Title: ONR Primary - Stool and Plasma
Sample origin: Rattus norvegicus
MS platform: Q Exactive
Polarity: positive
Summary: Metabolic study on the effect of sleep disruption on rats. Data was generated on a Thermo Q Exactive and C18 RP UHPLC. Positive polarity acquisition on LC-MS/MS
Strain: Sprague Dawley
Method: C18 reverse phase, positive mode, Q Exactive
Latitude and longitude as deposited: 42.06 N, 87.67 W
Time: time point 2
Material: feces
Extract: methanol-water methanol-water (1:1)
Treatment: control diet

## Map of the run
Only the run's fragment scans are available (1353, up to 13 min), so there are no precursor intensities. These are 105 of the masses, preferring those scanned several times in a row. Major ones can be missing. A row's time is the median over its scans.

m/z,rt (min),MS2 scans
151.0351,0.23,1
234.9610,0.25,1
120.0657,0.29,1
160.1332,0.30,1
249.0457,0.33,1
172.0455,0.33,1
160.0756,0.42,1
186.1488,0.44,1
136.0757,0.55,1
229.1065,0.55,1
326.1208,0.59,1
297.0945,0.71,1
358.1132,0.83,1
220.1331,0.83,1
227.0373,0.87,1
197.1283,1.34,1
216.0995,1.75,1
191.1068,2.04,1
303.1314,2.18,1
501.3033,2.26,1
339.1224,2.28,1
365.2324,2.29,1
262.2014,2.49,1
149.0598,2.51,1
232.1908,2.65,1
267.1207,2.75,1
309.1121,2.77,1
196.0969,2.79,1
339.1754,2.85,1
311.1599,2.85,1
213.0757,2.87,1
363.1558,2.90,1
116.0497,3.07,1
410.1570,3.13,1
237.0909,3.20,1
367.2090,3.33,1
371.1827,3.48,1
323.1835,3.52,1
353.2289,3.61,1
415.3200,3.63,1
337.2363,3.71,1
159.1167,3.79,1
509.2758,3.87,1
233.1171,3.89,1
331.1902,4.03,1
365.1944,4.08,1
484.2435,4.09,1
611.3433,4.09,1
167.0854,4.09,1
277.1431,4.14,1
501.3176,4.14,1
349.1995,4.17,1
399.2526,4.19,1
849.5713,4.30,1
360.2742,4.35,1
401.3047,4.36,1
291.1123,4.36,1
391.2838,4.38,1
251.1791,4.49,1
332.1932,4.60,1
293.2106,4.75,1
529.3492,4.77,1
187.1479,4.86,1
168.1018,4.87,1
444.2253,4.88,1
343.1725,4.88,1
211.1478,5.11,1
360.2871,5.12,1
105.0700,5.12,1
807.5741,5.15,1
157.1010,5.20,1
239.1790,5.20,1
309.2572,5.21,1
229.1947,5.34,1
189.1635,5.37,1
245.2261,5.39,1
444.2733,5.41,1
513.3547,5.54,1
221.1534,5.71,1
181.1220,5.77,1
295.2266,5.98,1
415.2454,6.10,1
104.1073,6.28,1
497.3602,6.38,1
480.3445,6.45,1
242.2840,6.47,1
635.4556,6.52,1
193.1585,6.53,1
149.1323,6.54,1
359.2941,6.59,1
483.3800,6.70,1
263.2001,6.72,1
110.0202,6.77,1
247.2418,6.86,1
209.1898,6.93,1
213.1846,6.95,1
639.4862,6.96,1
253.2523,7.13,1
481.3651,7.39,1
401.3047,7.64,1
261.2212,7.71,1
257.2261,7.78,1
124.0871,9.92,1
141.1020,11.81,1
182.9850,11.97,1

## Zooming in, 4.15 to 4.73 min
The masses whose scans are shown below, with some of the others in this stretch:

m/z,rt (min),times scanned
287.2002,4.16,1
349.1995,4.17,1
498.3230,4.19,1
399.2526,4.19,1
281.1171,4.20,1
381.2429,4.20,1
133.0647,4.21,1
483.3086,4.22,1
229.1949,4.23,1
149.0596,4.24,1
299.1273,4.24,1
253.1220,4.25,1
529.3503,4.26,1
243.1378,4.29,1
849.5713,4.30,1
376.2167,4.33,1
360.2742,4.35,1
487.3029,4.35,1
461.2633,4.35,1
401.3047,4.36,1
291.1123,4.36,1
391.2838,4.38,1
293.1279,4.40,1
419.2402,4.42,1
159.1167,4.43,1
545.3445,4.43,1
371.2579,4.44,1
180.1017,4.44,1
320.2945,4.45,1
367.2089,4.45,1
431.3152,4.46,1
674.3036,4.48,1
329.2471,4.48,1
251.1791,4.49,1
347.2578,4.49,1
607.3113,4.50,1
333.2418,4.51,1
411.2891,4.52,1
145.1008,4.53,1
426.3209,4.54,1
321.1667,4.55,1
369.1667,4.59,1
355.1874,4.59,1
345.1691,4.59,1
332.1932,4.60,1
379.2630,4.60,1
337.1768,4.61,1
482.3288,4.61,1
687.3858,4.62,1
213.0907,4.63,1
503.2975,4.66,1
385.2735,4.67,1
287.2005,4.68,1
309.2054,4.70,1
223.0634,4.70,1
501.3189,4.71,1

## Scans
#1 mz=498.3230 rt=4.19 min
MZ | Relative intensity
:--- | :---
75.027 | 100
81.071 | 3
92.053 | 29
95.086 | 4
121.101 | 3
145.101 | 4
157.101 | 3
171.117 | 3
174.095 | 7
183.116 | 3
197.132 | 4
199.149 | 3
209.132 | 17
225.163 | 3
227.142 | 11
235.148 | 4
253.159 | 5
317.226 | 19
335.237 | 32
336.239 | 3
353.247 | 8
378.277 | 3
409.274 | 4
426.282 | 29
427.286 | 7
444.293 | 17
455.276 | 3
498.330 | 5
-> Assigned ions: 335.237 C24H31O+, 317.226 C24H29+, 92.053 C3H10NS+, 75.027 C3H7S+. C27H48NO5S+; most likely C27H47NO5S as [M+H]+. No structure assigned. Confidence 0.97. Likely class: Steroids and steroid derivatives.
Chance of each structure for C27H47NO5S [M+H]+:
  CSCCNC(=O)CCC(C)C1CCC2C3C(O)C(O)C4CC(O)CCC4(C)C3CC(O)C12C (in silico) (14%)
  CSCCNC(=O)CCC(C)C1CCC2C3C(O)CC4(O)CC(O)CCC4(C)C3CC(O)C12C (in silico) (3%)
  something else (83%)

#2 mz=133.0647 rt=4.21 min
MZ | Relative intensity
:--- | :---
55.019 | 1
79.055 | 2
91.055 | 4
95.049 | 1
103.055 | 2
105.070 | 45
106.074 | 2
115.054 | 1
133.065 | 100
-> Fragment formulas: 105.070 C8H9+, 91.055 C7H7+. The ion is C9H9O+. Confidence 1.00.

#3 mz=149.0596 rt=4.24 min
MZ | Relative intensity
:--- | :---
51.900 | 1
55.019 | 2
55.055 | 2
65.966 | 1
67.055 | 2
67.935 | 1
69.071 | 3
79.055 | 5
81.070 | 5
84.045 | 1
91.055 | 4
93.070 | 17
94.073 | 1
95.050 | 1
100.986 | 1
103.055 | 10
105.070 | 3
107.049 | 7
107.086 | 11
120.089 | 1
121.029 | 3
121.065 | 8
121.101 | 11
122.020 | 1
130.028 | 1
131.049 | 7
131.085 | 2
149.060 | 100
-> Fragments: 131.049 C9H7O+, 121.065 C8H9O+, 103.055 C8H7+, 93.070 C7H9+. The ion is C9H9O2+. Confidence 1.00.

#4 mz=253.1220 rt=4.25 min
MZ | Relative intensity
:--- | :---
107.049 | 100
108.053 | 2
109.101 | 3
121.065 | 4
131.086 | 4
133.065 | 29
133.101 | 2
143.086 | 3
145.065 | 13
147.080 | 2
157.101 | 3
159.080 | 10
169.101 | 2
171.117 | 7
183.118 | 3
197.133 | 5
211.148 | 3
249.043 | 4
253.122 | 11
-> Peaks explained: 145.065 C10H9O+, 133.065 C9H9O+, 107.049 C7H7O+. The ion is C17H17O2+. Confidence 1.00.
Chance of each structure for C17H16O2 [M+H]+:
  2,2'-spirobi[1,3-dihydroindene]-5,5'-diol, Oc1ccc2c(c1)CC1(C2)Cc2ccc(O)cc2C1 (5%)
  1,5-bis(4-hydroxyphenyl)-1,4-pentadiene, Oc1ccc(C=CCC=Cc2ccc(O)cc2)cc1 (4%)
  Oc1ccc(CC2CC=Cc3cc(O)ccc32)cc1 (3%)
  something else (88%)

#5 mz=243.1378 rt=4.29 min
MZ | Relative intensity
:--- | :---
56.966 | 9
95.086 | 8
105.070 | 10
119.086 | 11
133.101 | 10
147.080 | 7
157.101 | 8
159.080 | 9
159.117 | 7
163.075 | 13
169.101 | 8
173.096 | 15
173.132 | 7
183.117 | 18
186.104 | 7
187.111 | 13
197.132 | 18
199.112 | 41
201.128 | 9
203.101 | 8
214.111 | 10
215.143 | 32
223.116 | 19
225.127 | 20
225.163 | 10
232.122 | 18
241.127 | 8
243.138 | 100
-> Fragments: 215.143 C15H19O+, 199.112 C14H15O+. The ion is C16H19O2+. Confidence 0.99.

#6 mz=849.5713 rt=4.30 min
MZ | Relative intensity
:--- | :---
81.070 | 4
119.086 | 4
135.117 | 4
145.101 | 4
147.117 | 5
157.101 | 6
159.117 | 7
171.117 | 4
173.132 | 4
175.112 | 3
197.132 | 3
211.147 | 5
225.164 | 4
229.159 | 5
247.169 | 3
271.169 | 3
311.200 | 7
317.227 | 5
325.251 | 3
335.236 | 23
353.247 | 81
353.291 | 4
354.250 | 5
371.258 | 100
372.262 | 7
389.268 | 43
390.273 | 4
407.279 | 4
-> Fragments: 389.268 C24H37O4+, 371.258 C24H35O3+, 353.247 C24H33O2+, 311.200 C21H27O2+, 159.117 C12H15+, 157.101 C12H13+. The ion is C48H81O12+. Confidence 1.00. Likely class: Steroids and steroid derivatives.

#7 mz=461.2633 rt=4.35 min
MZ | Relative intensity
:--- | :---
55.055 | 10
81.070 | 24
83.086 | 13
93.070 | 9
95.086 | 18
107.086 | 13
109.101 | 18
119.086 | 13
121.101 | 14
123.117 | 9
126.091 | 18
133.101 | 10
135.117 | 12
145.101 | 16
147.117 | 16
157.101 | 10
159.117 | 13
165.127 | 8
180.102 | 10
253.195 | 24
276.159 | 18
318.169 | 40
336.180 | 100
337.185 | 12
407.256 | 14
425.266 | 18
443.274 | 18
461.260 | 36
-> Small ions: 147.117 C11H15+, 126.091 C7H12NO+, 109.101 C8H13+, 95.086 C7H11+, 81.070 C6H9+.

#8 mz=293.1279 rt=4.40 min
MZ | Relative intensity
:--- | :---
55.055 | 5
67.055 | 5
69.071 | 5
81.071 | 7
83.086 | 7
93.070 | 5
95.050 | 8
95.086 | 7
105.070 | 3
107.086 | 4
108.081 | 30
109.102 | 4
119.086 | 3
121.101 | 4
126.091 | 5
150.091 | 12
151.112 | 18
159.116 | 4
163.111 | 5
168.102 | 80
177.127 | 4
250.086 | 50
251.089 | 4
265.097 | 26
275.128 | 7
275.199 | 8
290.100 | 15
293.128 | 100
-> Neutral losses: C2H4 to 265.097. Candidate ion formulas, none certain: C18H17N2O2+, score 0.56. The first would be C18H16N2O2 as [M+H]+. Under C18H17N2O2+: assigned product ions: 250.086 C16H12NO2+, 108.081 C7H10N+.

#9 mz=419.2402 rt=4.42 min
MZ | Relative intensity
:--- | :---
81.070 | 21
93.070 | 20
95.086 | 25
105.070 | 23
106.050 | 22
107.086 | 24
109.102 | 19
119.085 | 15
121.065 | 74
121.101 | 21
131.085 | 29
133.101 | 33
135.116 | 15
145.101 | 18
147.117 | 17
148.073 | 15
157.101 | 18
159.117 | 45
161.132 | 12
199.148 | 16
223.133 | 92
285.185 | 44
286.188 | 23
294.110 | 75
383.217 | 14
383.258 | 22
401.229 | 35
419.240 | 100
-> Fragments: 223.133 C13H19O3+, 121.065 C8H9O+. Tentative composition C22H36NaO6+. Confidence 0.53.

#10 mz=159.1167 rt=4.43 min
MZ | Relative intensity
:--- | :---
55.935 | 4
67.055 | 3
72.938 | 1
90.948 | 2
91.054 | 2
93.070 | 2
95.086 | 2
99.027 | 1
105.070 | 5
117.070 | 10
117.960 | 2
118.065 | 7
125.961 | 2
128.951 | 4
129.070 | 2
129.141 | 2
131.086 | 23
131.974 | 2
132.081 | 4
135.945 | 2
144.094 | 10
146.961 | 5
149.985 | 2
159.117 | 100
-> Fragment formulas: 131.086 C10H11+, 117.070 C9H9+, 105.070 C8H9+. The ion is C12H15+. Confidence 1.00.
Chance of each structure for C12H16O [M+H-H2O]+:
  4,6-dimethyl-1,2,3,4-tetrahydronaphthalen-1-ol, Cc1ccc2c(c1)C(C)CCC2O (9%)
  1,6-dimethyl-3,4-dihydro-2H-naphthalen-1-ol, Cc1ccc2c(c1)CCCC2(C)O (9%)
  4,5-dimethyl-1,2,3,4-tetrahydronaphthalen-1-ol, Cc1cccc2c1C(C)CCC2O (5%)
  2,2,5-trimethyl-1,3-dihydroinden-1-ol, Cc1ccc2c(c1)CC(C)(C)C2O (3%)
  something else (74%)

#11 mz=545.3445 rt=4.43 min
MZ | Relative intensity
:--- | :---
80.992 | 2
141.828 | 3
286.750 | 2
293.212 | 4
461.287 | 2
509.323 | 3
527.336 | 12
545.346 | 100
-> Fragments: 527.336 C30H48NaO6+, 293.212 C18H29O3+. The ion is C30H50NaO7+. Confidence 0.93.

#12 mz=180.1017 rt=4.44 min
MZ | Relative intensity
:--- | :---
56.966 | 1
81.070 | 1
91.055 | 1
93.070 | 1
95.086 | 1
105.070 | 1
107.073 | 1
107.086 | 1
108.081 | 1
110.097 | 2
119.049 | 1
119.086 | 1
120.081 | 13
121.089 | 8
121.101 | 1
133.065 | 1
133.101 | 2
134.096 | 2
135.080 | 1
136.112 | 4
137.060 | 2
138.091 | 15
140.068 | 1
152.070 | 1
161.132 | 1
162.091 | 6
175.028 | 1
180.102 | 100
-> Fragments: 162.091 C10H12NO+, 138.091 C8H12NO+, 120.081 C8H10N+. The ion is C10H14NO2+. Confidence 0.99.

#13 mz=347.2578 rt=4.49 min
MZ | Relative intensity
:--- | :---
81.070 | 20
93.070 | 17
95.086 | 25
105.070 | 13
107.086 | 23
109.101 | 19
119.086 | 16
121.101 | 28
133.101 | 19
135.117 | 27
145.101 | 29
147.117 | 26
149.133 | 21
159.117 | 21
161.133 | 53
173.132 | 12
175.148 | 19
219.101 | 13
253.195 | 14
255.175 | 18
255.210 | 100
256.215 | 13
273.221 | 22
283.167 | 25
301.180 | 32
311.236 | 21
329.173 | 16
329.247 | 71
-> Fragments: 329.247 C22H33O2+, 255.210 C19H27+, 161.133 C12H17+. The ion is C22H35O3+. Confidence 1.00. Likely class: Steroids and steroid derivatives.

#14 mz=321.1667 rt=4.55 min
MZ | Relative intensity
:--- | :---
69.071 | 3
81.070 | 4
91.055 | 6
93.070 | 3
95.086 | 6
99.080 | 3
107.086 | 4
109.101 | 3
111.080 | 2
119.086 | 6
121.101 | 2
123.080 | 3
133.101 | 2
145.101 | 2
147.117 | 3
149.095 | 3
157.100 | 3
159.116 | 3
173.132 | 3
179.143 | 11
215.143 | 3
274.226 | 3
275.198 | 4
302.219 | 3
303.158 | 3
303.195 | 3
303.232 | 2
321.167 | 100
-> Assigned product ions: 179.143 C12H19O+, 119.086 C9H11+, 95.086 C7H11+, 91.055 C7H7+. Tentative composition C16H26NaO5+. Confidence 0.53.

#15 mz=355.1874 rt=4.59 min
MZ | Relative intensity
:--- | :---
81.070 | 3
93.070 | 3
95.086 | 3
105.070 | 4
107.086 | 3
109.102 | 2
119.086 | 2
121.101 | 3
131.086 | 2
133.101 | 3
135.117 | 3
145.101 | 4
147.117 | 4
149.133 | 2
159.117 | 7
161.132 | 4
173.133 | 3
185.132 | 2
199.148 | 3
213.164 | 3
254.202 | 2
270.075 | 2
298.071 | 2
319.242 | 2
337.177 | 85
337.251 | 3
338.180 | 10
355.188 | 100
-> Fragments: 337.177 C20H26NaO3+, 159.117 C12H15+. C20H28NaO4+; most likely C20H28O4 as [M+Na]+. No structure assigned. Confidence 0.96.

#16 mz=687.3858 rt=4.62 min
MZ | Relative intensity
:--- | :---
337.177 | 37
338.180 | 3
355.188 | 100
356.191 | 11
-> Appears at about the same time as scan 15, and the two masses fit one molecule, C20H28O4, as [M+Na]+ there and [2M+Na]+ here. That would make the ion C40H56NaO8+.

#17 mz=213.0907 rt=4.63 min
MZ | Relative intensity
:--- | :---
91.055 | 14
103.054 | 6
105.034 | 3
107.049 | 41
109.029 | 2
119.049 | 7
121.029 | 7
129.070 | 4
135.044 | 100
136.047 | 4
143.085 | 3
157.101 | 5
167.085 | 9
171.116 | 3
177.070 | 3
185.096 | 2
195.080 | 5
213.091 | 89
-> Fragment formulas: 135.044 C8H7O2+, 107.049 C7H7O+. The ion is C14H13O2+. Confidence 1.00. Likely class: Stilbenes.

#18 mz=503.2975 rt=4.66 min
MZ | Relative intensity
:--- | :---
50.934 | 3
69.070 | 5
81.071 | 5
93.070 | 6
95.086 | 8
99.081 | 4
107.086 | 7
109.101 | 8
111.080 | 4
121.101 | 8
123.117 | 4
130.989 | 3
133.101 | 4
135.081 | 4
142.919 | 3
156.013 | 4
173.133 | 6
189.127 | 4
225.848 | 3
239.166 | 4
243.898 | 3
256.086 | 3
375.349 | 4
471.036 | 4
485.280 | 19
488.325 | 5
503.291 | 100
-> Small ions: 173.133 C13H17+, 121.101 C9H13+, 109.101 C8H13+, 107.086 C8H11+, 93.070 C7H9+.

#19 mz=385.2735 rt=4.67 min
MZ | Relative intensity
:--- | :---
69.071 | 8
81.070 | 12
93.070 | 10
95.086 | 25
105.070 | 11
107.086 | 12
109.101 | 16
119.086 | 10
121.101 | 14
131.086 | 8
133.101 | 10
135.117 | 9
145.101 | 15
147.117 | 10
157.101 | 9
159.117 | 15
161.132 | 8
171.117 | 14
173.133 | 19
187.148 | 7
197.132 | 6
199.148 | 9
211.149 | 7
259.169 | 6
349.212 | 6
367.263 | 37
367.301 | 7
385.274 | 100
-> Fragments: 367.263 C25H35O2+, 95.086 C7H11+. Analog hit: Lithocholic acid | CC(CCC(=O)O)C1CCC2C3CCC4CC(O)CCC4(C)C3CCC12C | [M+H-2H2O]+ | delta +43.9898 | +CO2. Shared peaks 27, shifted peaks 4. That gives C25H37O3+. The formula is firmer than the structure.

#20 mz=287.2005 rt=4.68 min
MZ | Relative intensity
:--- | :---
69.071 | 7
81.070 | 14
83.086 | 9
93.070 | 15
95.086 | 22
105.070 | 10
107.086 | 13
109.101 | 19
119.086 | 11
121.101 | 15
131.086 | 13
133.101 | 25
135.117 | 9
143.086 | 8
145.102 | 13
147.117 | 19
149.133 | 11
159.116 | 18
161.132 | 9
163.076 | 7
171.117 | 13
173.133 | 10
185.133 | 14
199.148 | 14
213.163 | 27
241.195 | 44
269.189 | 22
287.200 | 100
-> The ion is C19H27O2+. Confidence 0.99.

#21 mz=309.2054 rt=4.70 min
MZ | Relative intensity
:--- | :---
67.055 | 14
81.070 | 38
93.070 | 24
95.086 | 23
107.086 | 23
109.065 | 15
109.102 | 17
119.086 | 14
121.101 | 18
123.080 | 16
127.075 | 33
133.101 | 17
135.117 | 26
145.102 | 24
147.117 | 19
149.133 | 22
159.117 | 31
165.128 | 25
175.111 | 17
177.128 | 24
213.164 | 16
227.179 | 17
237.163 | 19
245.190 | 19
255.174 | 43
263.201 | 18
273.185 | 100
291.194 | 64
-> Fragment formulas: 273.185 C18H25O2+, 255.174 C18H23O+, 159.117 C12H15+, 135.117 C10H15+, 127.075 C7H11O2+, 81.070 C6H9+. The ion is C18H29O4+. Confidence 0.99.

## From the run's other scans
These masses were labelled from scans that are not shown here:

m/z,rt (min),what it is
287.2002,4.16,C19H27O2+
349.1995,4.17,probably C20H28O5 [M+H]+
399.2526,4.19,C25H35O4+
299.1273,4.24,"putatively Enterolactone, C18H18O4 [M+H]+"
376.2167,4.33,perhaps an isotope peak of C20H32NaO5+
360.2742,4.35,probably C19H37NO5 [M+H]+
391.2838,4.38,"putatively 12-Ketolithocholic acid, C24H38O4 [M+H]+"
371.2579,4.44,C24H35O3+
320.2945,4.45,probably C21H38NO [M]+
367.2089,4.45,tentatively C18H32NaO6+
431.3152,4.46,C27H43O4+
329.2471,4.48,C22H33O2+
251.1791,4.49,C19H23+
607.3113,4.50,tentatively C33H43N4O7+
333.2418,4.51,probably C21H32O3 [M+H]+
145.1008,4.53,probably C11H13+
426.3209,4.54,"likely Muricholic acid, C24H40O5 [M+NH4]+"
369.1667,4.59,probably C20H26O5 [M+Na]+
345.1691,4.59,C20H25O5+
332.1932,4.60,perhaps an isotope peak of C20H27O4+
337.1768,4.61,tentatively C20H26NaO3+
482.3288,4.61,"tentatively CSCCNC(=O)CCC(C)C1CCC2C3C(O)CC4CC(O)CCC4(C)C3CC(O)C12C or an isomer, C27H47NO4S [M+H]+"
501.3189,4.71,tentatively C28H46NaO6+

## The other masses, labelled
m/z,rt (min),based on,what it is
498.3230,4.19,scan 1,probably C27H47NO5S [M+H]+
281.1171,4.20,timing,probably [M+H-H2O]+ of the molecule that gives 299.1273 (putatively Enterolactone)
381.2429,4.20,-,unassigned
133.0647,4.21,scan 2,C9H9O+
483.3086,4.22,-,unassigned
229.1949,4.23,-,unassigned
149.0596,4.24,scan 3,C9H9O2+
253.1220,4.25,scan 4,C17H17O2+
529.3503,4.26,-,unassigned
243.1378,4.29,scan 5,C16H19O2+
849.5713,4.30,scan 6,C48H81O12+
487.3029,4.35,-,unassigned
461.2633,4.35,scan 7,unassigned
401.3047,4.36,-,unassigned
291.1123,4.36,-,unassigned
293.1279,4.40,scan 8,unassigned
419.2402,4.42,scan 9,tentatively C22H36NaO6+
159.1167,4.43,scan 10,C12H15+
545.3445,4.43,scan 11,C30H50NaO7+
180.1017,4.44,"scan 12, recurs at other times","C10H14NO2+ (perhaps background, or a peak's tail)"
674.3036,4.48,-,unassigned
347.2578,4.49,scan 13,C22H35O3+
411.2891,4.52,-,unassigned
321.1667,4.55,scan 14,tentatively C16H26NaO5+
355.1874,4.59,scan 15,probably C20H28O4 [M+Na]+
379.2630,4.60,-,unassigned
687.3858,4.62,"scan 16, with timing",probably [2M+Na]+ of the molecule that gives 355.1874 (C20H28O4)
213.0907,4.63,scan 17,C14H13O2+
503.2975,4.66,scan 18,unassigned
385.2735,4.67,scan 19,"C25H37O3+, in a PEG-type series, so probably a contaminant"
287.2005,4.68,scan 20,C19H27O2+
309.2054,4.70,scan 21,C18H29O4+
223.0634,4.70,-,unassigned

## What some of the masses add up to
- At 4.24 min, 2 masses probably come from one molecule, putatively Enterolactone (C18H18O4): 299.1273 [M+H]+ and 281.1171 [M+H-H2O]+.
- At 4.59 min, 2 masses probably come from one molecule, C20H28O4: 355.1874 [M+Na]+ and 687.3858 [2M+Na]+.